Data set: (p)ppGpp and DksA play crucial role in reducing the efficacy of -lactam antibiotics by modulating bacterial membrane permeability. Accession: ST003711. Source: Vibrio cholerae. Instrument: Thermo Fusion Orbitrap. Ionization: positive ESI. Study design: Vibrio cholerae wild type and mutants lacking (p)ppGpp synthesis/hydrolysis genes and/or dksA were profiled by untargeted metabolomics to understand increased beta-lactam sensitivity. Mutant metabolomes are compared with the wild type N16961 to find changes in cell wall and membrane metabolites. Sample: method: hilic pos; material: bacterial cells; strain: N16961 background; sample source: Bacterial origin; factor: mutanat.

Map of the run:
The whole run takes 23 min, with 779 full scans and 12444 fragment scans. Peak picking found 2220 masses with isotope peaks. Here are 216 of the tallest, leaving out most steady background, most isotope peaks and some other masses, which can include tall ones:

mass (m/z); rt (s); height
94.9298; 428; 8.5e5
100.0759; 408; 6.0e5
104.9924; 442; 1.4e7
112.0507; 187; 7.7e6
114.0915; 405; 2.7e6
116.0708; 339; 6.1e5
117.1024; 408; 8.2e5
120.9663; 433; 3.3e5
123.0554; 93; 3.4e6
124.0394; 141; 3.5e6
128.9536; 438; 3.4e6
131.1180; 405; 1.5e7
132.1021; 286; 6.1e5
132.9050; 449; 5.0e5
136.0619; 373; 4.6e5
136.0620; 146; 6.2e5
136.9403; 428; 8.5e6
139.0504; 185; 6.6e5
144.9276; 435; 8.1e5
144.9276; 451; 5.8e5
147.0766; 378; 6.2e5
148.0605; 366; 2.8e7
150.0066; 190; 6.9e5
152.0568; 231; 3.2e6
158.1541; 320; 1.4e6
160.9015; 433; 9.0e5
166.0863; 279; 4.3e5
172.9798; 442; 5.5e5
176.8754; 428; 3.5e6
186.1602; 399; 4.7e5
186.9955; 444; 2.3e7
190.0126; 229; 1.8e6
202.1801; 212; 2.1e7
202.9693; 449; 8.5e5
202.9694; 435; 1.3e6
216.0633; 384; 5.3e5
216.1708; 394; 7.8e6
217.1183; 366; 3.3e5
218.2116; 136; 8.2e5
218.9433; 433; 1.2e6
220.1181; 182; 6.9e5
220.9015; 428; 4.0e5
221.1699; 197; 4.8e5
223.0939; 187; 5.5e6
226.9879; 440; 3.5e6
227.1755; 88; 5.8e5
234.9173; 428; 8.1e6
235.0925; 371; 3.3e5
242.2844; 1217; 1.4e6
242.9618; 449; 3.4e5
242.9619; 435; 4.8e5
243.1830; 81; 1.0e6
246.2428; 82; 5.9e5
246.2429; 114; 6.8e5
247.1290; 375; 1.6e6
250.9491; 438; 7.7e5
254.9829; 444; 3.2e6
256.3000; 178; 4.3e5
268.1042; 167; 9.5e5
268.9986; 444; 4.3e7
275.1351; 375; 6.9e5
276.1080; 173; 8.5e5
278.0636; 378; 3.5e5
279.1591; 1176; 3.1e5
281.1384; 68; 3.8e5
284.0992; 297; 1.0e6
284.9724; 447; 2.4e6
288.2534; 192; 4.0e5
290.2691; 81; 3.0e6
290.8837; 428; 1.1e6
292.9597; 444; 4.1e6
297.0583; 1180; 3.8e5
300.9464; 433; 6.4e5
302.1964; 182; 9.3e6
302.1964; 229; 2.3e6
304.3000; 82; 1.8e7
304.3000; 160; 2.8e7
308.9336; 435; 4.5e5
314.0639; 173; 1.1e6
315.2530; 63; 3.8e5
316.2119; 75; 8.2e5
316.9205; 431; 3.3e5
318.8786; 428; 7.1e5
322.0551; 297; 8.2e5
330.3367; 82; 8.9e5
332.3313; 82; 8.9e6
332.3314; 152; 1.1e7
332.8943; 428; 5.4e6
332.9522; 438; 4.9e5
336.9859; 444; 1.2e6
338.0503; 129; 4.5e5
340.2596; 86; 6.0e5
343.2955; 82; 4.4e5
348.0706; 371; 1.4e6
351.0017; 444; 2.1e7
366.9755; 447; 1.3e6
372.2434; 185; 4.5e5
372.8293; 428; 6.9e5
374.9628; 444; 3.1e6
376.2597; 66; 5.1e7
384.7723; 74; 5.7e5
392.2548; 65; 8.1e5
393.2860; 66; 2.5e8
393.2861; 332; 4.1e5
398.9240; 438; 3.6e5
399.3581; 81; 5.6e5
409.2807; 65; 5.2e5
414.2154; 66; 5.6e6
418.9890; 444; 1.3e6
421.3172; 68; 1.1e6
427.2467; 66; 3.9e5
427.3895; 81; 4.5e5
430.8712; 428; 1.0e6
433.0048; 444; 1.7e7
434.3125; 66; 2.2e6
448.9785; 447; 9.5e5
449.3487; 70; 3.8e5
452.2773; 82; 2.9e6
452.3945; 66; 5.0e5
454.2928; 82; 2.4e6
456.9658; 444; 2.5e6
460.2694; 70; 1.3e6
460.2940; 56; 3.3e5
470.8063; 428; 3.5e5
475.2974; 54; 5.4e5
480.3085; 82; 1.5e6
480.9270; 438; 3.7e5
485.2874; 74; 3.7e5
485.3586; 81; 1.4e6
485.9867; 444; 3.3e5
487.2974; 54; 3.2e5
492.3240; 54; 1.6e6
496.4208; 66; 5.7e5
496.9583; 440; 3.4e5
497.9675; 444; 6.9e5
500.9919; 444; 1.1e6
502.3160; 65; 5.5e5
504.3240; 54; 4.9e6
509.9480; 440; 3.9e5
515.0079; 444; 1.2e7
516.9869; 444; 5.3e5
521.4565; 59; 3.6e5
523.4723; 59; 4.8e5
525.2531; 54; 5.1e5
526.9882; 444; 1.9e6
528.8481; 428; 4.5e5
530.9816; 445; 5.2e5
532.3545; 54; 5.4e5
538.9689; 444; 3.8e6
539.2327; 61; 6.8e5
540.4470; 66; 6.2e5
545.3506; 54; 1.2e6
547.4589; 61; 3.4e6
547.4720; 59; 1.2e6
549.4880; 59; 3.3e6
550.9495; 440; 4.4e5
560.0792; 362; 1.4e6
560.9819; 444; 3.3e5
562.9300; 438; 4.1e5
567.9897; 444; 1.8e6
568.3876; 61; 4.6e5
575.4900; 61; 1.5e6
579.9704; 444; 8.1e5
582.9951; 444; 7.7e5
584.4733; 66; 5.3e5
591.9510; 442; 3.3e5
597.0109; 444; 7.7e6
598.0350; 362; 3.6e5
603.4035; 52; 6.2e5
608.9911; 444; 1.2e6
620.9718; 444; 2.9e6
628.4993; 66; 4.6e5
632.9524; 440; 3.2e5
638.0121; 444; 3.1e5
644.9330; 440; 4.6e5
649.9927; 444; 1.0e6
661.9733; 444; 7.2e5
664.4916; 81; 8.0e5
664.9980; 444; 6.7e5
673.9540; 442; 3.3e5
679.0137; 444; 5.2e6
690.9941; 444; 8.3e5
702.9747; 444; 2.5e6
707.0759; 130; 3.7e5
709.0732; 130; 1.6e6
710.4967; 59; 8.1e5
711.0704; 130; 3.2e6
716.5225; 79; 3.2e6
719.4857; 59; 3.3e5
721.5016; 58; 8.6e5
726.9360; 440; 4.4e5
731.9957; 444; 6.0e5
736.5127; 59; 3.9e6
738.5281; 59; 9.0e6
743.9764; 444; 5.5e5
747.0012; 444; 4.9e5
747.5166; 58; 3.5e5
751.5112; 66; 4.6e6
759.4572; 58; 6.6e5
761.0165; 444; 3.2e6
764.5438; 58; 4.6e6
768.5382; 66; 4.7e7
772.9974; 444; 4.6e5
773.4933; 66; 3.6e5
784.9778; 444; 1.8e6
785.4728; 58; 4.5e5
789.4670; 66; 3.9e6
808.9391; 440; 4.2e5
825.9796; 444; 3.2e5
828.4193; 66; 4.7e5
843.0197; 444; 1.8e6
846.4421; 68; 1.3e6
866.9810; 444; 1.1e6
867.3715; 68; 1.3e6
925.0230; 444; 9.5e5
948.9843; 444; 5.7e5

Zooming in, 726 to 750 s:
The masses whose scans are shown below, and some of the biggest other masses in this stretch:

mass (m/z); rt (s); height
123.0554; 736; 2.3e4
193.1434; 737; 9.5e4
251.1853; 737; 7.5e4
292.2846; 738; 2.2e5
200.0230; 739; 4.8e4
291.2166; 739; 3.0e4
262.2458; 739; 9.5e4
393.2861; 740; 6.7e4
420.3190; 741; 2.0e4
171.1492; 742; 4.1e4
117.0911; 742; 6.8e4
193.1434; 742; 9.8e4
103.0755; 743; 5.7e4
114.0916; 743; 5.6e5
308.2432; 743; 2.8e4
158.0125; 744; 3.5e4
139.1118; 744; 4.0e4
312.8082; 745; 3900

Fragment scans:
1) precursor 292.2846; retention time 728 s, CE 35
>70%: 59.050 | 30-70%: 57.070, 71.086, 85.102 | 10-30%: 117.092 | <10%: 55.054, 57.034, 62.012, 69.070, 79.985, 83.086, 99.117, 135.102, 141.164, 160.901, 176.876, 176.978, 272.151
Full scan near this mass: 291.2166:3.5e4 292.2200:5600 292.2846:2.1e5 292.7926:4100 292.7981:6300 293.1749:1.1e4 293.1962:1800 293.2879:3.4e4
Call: Likely formula C16H34O3 ([M+NH4]+, ion C16H38NO3+). Estimated probability 0.95.
Assigned peaks: 57.070 C4H9+; 59.050 C3H7O+; 71.086 C5H11+; 85.102 C6H13+; 117.092 C6H13O2+; 135.102 C6H15O3+

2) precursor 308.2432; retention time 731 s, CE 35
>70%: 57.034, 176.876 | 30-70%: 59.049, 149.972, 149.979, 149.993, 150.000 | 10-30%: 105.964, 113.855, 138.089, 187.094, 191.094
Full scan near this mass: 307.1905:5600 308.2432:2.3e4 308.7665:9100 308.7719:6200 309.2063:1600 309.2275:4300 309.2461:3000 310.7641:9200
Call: Best ion formula, uncertain: C15H34NO5+. Another ion of the same compound would help confirm this. Much of the strong signal is not assigned to this ion.

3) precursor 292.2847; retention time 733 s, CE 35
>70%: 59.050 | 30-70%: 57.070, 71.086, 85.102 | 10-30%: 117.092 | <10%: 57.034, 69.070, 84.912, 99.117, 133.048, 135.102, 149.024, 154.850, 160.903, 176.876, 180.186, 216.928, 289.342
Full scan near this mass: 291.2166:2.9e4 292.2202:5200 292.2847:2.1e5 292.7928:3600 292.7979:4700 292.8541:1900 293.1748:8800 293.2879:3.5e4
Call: Likely formula C16H34O3 ([M+NH4]+, ion C16H38NO3+). Estimated probability 0.95.
Assigned peaks: 57.070 C4H9+; 59.050 C3H7O+; 71.086 C5H11+; 85.102 C6H13+; 117.092 C6H13O2+; 135.102 C6H15O3+

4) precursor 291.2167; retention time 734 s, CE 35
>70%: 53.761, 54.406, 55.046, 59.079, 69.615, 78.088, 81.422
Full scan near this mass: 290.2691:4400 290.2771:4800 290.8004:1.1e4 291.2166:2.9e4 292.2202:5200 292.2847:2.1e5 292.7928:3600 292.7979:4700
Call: Composition C15H31O5+; not identified further. This scan alone may not settle the call. Much of the strong signal is not assigned to this ion.

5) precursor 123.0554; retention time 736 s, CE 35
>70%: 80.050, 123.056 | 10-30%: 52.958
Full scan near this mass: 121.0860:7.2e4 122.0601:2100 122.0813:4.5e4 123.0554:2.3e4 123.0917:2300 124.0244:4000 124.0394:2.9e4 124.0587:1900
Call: Likely formula C6H6N2O ([M+H]+, ion C6H7N2O+). This scan alone may not settle the call. Estimated probability 0.78.
Assigned peaks: 80.050 C5H6N+ (HNCO lost); 123.056 C6H7N2O+ precursor
Chance of each structure for C6H6N2O [M+H]+: 0.43 Nicotinamide, NC(=O)c1cccnc1; 0.13 Isonicotinamide, NC(=O)c1ccncc1; 0.06 4H-pyrrolo[1,2-e][1,2,5]oxadiazine, C1=NOc2cccn2C1; 0.38 other

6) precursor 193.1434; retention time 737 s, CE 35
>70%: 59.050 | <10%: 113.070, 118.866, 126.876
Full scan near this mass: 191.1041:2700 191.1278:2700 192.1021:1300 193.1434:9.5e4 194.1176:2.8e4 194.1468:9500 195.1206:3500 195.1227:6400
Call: Composition C9H21O4+; not identified further. Estimated probability 0.97.
Assigned peaks: 59.050 C3H7O+

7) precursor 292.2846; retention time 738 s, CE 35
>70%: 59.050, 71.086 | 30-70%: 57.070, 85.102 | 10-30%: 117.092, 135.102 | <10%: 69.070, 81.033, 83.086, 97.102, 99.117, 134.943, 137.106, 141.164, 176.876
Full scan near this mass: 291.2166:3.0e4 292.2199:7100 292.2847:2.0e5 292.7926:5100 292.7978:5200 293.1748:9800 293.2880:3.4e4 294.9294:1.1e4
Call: Likely formula C16H34O3 ([M+NH4]+, ion C16H38NO3+). Estimated probability 0.95.
Assigned peaks: 57.070 C4H9+; 59.050 C3H7O+; 69.070 C5H9+; 71.086 C5H11+; 85.102 C6H13+; 99.117 C7H15+; 117.092 C6H13O2+; 135.102 C6H15O3+

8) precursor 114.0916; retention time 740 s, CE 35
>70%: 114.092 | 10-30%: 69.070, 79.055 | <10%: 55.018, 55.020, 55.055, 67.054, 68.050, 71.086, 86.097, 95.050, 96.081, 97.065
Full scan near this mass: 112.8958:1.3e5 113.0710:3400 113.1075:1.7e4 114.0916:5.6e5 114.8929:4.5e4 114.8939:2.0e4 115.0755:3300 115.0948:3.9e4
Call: Composition C6H12NO+; not identified further. Estimated probability 1.00.
Assigned peaks: 55.018 C3H3O+ (C3H9N lost); 55.055 C4H7+ (C2H5NO lost); 67.054 C5H7+ (CH5NO lost); 68.050 C4H6N+ (C2H6O lost); 69.070 C5H9+ (CH3NO lost); 71.086 C5H11+ (HNCO lost); 79.055 C6H7+ (H2O + NH3 lost); 86.097 C5H12N+ (CO lost); 96.081 C6H10N+ (H2O lost); 97.065 C6H9O+ (NH3 lost); 114.092 C6H12NO+ precursor

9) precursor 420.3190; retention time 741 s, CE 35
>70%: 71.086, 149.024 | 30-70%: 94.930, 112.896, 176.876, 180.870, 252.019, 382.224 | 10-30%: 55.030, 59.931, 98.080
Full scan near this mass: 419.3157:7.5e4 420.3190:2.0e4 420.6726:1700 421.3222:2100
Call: Composition C26H43O4+; not identified further. What was isolated is the M+1 isotope of that ion.

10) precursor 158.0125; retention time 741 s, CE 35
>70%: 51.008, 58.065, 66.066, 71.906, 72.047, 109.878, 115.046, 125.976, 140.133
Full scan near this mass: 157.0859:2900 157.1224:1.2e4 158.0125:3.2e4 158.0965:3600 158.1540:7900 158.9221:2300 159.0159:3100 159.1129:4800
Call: Reads as inorganic or metal-containing ion. This scan alone may not settle the call. Estimated probability 0.78.

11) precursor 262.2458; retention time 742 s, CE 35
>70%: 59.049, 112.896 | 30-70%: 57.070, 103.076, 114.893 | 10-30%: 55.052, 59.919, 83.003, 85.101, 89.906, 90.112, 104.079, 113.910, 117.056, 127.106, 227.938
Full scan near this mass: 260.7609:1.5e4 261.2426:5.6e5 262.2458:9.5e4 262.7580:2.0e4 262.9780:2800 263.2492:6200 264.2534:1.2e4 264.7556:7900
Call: Composition C15H33O3+; not identified further. What was isolated is the M+1 isotope of that ion.

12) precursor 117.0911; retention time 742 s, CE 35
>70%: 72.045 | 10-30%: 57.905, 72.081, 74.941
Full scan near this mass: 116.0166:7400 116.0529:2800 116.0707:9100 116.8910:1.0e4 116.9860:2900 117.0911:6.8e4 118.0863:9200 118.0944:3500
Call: Likely formula C6H12O2 ([M+H]+, ion C6H13O2+). Much of the strong signal is not assigned to this ion.

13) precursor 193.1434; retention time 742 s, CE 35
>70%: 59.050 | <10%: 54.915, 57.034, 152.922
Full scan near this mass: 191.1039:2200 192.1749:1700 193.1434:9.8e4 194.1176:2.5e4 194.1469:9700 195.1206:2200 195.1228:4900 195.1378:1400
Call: Likely formula C9H20O4 ([M+H]+, ion C9H21O4+). Estimated probability 0.71.
Assigned peaks: 57.034 C3H5O+; 59.050 C3H7O+

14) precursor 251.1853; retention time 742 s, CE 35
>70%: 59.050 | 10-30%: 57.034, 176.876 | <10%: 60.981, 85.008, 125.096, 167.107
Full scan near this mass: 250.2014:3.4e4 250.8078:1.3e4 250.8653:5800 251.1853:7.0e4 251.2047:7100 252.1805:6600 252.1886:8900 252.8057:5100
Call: [M+H]+ of C12H26O5; best candidate, uncertain: Tetrapropylene glycol, CC(O)COC(C)COC(C)COC(C)CO. Estimated probability 0.52. Likely class: Organooxygen compounds.
Assigned peaks: 57.034 C3H5O+; 59.050 C3H7O+; 125.096 C8H13O+; 167.107 C10H15O2+
Chance of each structure for C12H26O5 [M+H]+: 0.52 Tetrapropylene glycol, CC(O)COC(C)COC(C)COC(C)CO; 0.06 CC(O)COC(C)COCC(C)OCC(C)O; 0.05 1-[2-[2-(2-hydroxypropoxy)propoxy]propoxy]propan-2-ol, CC(O)COCC(C)OCC(C)OCC(C)O; 0.05 CC(O)COCC(C)OC(C)COCC(C)O; 0.05 3-[3-[3-(3-hydroxypropoxy)propoxy]propoxy]propan-1-ol, OCCCOCCCOCCCOCCCO; 0.27 other

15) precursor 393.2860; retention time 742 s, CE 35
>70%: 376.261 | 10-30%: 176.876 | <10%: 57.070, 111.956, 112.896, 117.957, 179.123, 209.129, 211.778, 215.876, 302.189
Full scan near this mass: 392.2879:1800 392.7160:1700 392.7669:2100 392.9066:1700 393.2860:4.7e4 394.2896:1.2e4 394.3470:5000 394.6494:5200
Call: Tentatively CC(C)(C)C(=O)Nc1cc(NC(=O)C(C)(C)C)cc(NC(=O)C(C)(C)C)c1 or a related isomer (C21H33N3O3, [M+NH4]+). Estimated probability 0.51. Likely class: Benzene and substituted derivatives.
Assigned peaks: 57.070 C4H9+; 209.129 C11H17N2O2+; 376.261 C21H34N3O3+ (NH3 lost)
Chance of each structure for C21H33N3O3 [M+NH4]+: 0.42 CC(C)(C)C(=O)Nc1cc(NC(=O)C(C)(C)C)cc(NC(=O)C(C)(C)C)c1; 0.58 other

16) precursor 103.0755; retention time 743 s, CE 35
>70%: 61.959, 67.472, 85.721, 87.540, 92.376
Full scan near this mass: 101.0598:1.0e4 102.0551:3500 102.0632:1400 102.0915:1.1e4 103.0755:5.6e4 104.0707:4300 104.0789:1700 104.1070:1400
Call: Composition C5H11O2+; not identified further. This scan alone may not settle the call. Much of the strong signal is not assigned to this ion.

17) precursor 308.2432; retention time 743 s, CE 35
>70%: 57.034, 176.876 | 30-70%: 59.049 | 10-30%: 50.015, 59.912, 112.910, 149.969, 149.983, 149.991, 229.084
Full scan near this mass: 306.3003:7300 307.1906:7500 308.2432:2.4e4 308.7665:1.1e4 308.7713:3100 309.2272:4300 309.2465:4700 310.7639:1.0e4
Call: Best ion formula, uncertain: C15H34NO5+. Another ion of the same compound would help confirm this. Much of the strong signal is not assigned to this ion.

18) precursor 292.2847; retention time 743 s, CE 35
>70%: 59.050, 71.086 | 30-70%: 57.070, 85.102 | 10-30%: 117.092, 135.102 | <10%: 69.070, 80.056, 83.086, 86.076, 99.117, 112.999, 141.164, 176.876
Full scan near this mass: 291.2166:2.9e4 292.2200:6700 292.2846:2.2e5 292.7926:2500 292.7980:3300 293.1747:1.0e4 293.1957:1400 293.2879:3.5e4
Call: Likely formula C16H34O3 ([M+NH4]+, ion C16H38NO3+). Estimated probability 0.95.
Assigned peaks: 57.070 C4H9+; 59.050 C3H7O+; 69.070 C5H9+; 71.086 C5H11+; 85.102 C6H13+; 99.117 C7H15+; 117.092 C6H13O2+; 135.102 C6H15O3+

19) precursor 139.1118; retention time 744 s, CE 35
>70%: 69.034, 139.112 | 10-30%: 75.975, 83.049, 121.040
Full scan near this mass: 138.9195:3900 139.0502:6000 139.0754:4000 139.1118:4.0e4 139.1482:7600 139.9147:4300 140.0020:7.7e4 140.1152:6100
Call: Likely formula C9H14O ([M+H]+, ion C9H15O+). Estimated probability 0.73.
Assigned peaks: 69.034 C4H5O+ (C5H10 lost); 83.049 C5H7O+ (C4H8 lost); 139.112 C9H15O+ precursor
Chance of each structure for C9H14O [M+H]+: 0.16 Isophorone, CC1=CC(=O)CC(C)(C)C1; 0.16 2-pentylfuran, CCCCCc1ccco1; 0.03 nona-1,3-dien-1-one, CCCCCC=CC=C=O; 0.65 other

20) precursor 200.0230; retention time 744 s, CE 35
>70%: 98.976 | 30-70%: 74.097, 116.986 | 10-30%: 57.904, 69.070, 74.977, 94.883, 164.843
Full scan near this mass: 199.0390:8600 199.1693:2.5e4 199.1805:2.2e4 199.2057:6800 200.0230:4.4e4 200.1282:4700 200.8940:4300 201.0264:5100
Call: Reads as inorganic or metal-containing ion. This scan alone may not settle the call. Estimated probability 0.78.

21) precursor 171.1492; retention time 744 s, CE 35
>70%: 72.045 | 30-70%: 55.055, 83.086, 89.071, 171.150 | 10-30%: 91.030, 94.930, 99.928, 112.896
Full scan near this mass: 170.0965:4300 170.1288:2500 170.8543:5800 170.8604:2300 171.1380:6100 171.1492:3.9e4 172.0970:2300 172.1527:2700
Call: [M+H]+ of C9H18N2O; best candidate, uncertain: 3-Cyclohexyl-1,1-dimethylurea, CN(C)C(=O)NC1CCCCC1. Estimated probability 0.60.
Assigned peaks: 55.055 C4H7+; 72.045 C3H6NO+ (C6H13N lost); 83.086 C6H11+ (C3H8N2O lost); 89.071 C3H9N2O+ (C6H10 lost); 171.150 C9H19N2O+ precursor
Chance of each structure for C9H18N2O [M+H]+: 0.60 3-Cyclohexyl-1,1-dimethylurea, CN(C)C(=O)NC1CCCCC1; 0.05 N,N,4,4,6-pentamethyl-5,6-dihydro-1,3-oxazin-2-amine, CC1CC(C)(C)N=C(N(C)C)O1; 0.35 other

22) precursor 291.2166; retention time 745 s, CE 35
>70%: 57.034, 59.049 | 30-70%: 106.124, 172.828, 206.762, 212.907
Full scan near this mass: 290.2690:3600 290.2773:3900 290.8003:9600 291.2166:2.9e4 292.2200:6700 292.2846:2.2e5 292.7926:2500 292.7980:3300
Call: Best ion formula, uncertain: C15H31O5+. This scan alone may not settle the call. Much of the strong signal is not assigned to this ion.

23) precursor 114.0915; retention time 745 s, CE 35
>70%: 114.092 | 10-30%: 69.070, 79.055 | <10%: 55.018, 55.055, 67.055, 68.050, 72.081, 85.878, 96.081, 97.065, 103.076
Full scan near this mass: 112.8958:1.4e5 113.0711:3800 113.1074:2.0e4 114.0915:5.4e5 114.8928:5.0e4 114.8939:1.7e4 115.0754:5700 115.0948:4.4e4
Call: Composition C6H12NO+; not identified further. Estimated probability 1.00.
Assigned peaks: 55.018 C3H3O+ (C3H9N lost); 55.055 C4H7+ (C2H5NO lost); 67.055 C5H7+ (CH5NO lost); 68.050 C4H6N+ (C2H6O lost); 69.070 C5H9+ (CH3NO lost); 72.081 C4H10N+ (C2H2O lost); 79.055 C6H7+ (H2O + NH3 lost); 96.081 C6H10N+ (H2O lost); 97.065 C6H9O+ (NH3 lost); 114.092 C6H12NO+ precursor

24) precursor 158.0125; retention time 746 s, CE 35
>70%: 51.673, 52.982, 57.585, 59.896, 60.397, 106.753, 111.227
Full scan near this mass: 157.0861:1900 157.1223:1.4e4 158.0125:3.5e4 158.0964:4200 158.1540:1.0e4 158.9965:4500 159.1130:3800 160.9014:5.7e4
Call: Reads as inorganic or metal-containing ion. This scan alone may not settle the call. Estimated probability 0.78.

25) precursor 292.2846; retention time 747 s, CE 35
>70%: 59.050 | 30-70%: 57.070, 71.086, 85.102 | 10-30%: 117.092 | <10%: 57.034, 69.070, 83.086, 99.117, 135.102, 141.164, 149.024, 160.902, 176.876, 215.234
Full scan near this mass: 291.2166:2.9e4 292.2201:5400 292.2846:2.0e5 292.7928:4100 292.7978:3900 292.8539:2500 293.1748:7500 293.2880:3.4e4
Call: Likely formula C16H34O3 ([M+NH4]+, ion C16H38NO3+). Estimated probability 0.95.
Assigned peaks: 57.070 C4H9+; 59.050 C3H7O+; 71.086 C5H11+; 85.102 C6H13+; 117.092 C6H13O2+; 135.102 C6H15O3+

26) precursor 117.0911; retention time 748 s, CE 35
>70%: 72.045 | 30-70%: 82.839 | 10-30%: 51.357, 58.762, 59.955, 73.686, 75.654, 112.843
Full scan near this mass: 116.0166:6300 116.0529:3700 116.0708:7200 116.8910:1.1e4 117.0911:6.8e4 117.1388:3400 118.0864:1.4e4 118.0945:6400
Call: Likely formula C6H12O2 ([M+H]+, ion C6H13O2+). Much of the strong signal is not assigned to this ion.

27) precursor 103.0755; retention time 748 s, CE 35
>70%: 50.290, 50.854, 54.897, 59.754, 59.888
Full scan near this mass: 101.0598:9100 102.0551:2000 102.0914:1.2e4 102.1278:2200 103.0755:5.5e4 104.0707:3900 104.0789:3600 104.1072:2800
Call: Best ion formula, uncertain: C5H11O2+. This scan alone may not settle the call. Much of the strong signal is not assigned to this ion.

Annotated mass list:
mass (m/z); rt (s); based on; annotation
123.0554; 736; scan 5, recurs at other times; probably C6H6N2O [M+H]+ (perhaps background, or a peak's tail)
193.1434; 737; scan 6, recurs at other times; C9H21O4+ (perhaps background, or a peak's tail)
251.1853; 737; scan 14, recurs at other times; tentatively Tetrapropylene glycol, C12H26O5 [M+H]+, usually a lab contaminant (perhaps background, or a peak's tail)
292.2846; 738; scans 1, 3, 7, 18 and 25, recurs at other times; probably C16H34O3 [M+NH4]+ (perhaps background, or a peak's tail)
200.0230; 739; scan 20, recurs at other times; probably an inorganic or metal-containing ion (perhaps background, or a peak's tail)
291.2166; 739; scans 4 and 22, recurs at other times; probably C15H31O5+ (the spectrum may be mixed) (perhaps background, or a peak's tail)
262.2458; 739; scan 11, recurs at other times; perhaps an isotope peak of C15H33O3+ (perhaps background, or a peak's tail)
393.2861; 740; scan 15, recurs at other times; tentatively CC(C)(C)C(=O)Nc1cc(NC(=O)C(C)(C)C)cc(NC(=O)C(C)(C)C)c1 or an isomer, C21H33N3O3 [M+NH4]+, usually a lab contaminant (perhaps background, or a peak's tail)
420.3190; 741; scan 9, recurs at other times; perhaps an isotope peak of C26H43O4+ (perhaps background, or a peak's tail)
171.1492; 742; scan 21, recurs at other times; tentatively 3-Cyclohexyl-1,1-dimethylurea, C9H18N2O [M+H]+ (perhaps background, or a peak's tail)
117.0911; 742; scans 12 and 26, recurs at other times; probably C6H12O2 [M+H]+ (the spectrum may be mixed) (perhaps background, or a peak's tail)
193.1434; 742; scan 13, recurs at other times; probably C9H20O4 [M+H]+ (perhaps background, or a peak's tail)
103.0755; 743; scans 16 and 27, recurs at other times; probably C5H11O2+ (the spectrum may be mixed) (perhaps background, or a peak's tail)
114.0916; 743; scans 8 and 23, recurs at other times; C6H12NO+ (perhaps background, or a peak's tail)
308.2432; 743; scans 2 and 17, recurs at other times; tentatively C15H34NO5+ (the spectrum may be mixed) (perhaps background, or a peak's tail)
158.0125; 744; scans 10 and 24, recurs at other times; probably an inorganic or metal-containing ion (perhaps background, or a peak's tail)
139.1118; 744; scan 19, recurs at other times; probably C9H14O [M+H]+ (perhaps background, or a peak's tail)
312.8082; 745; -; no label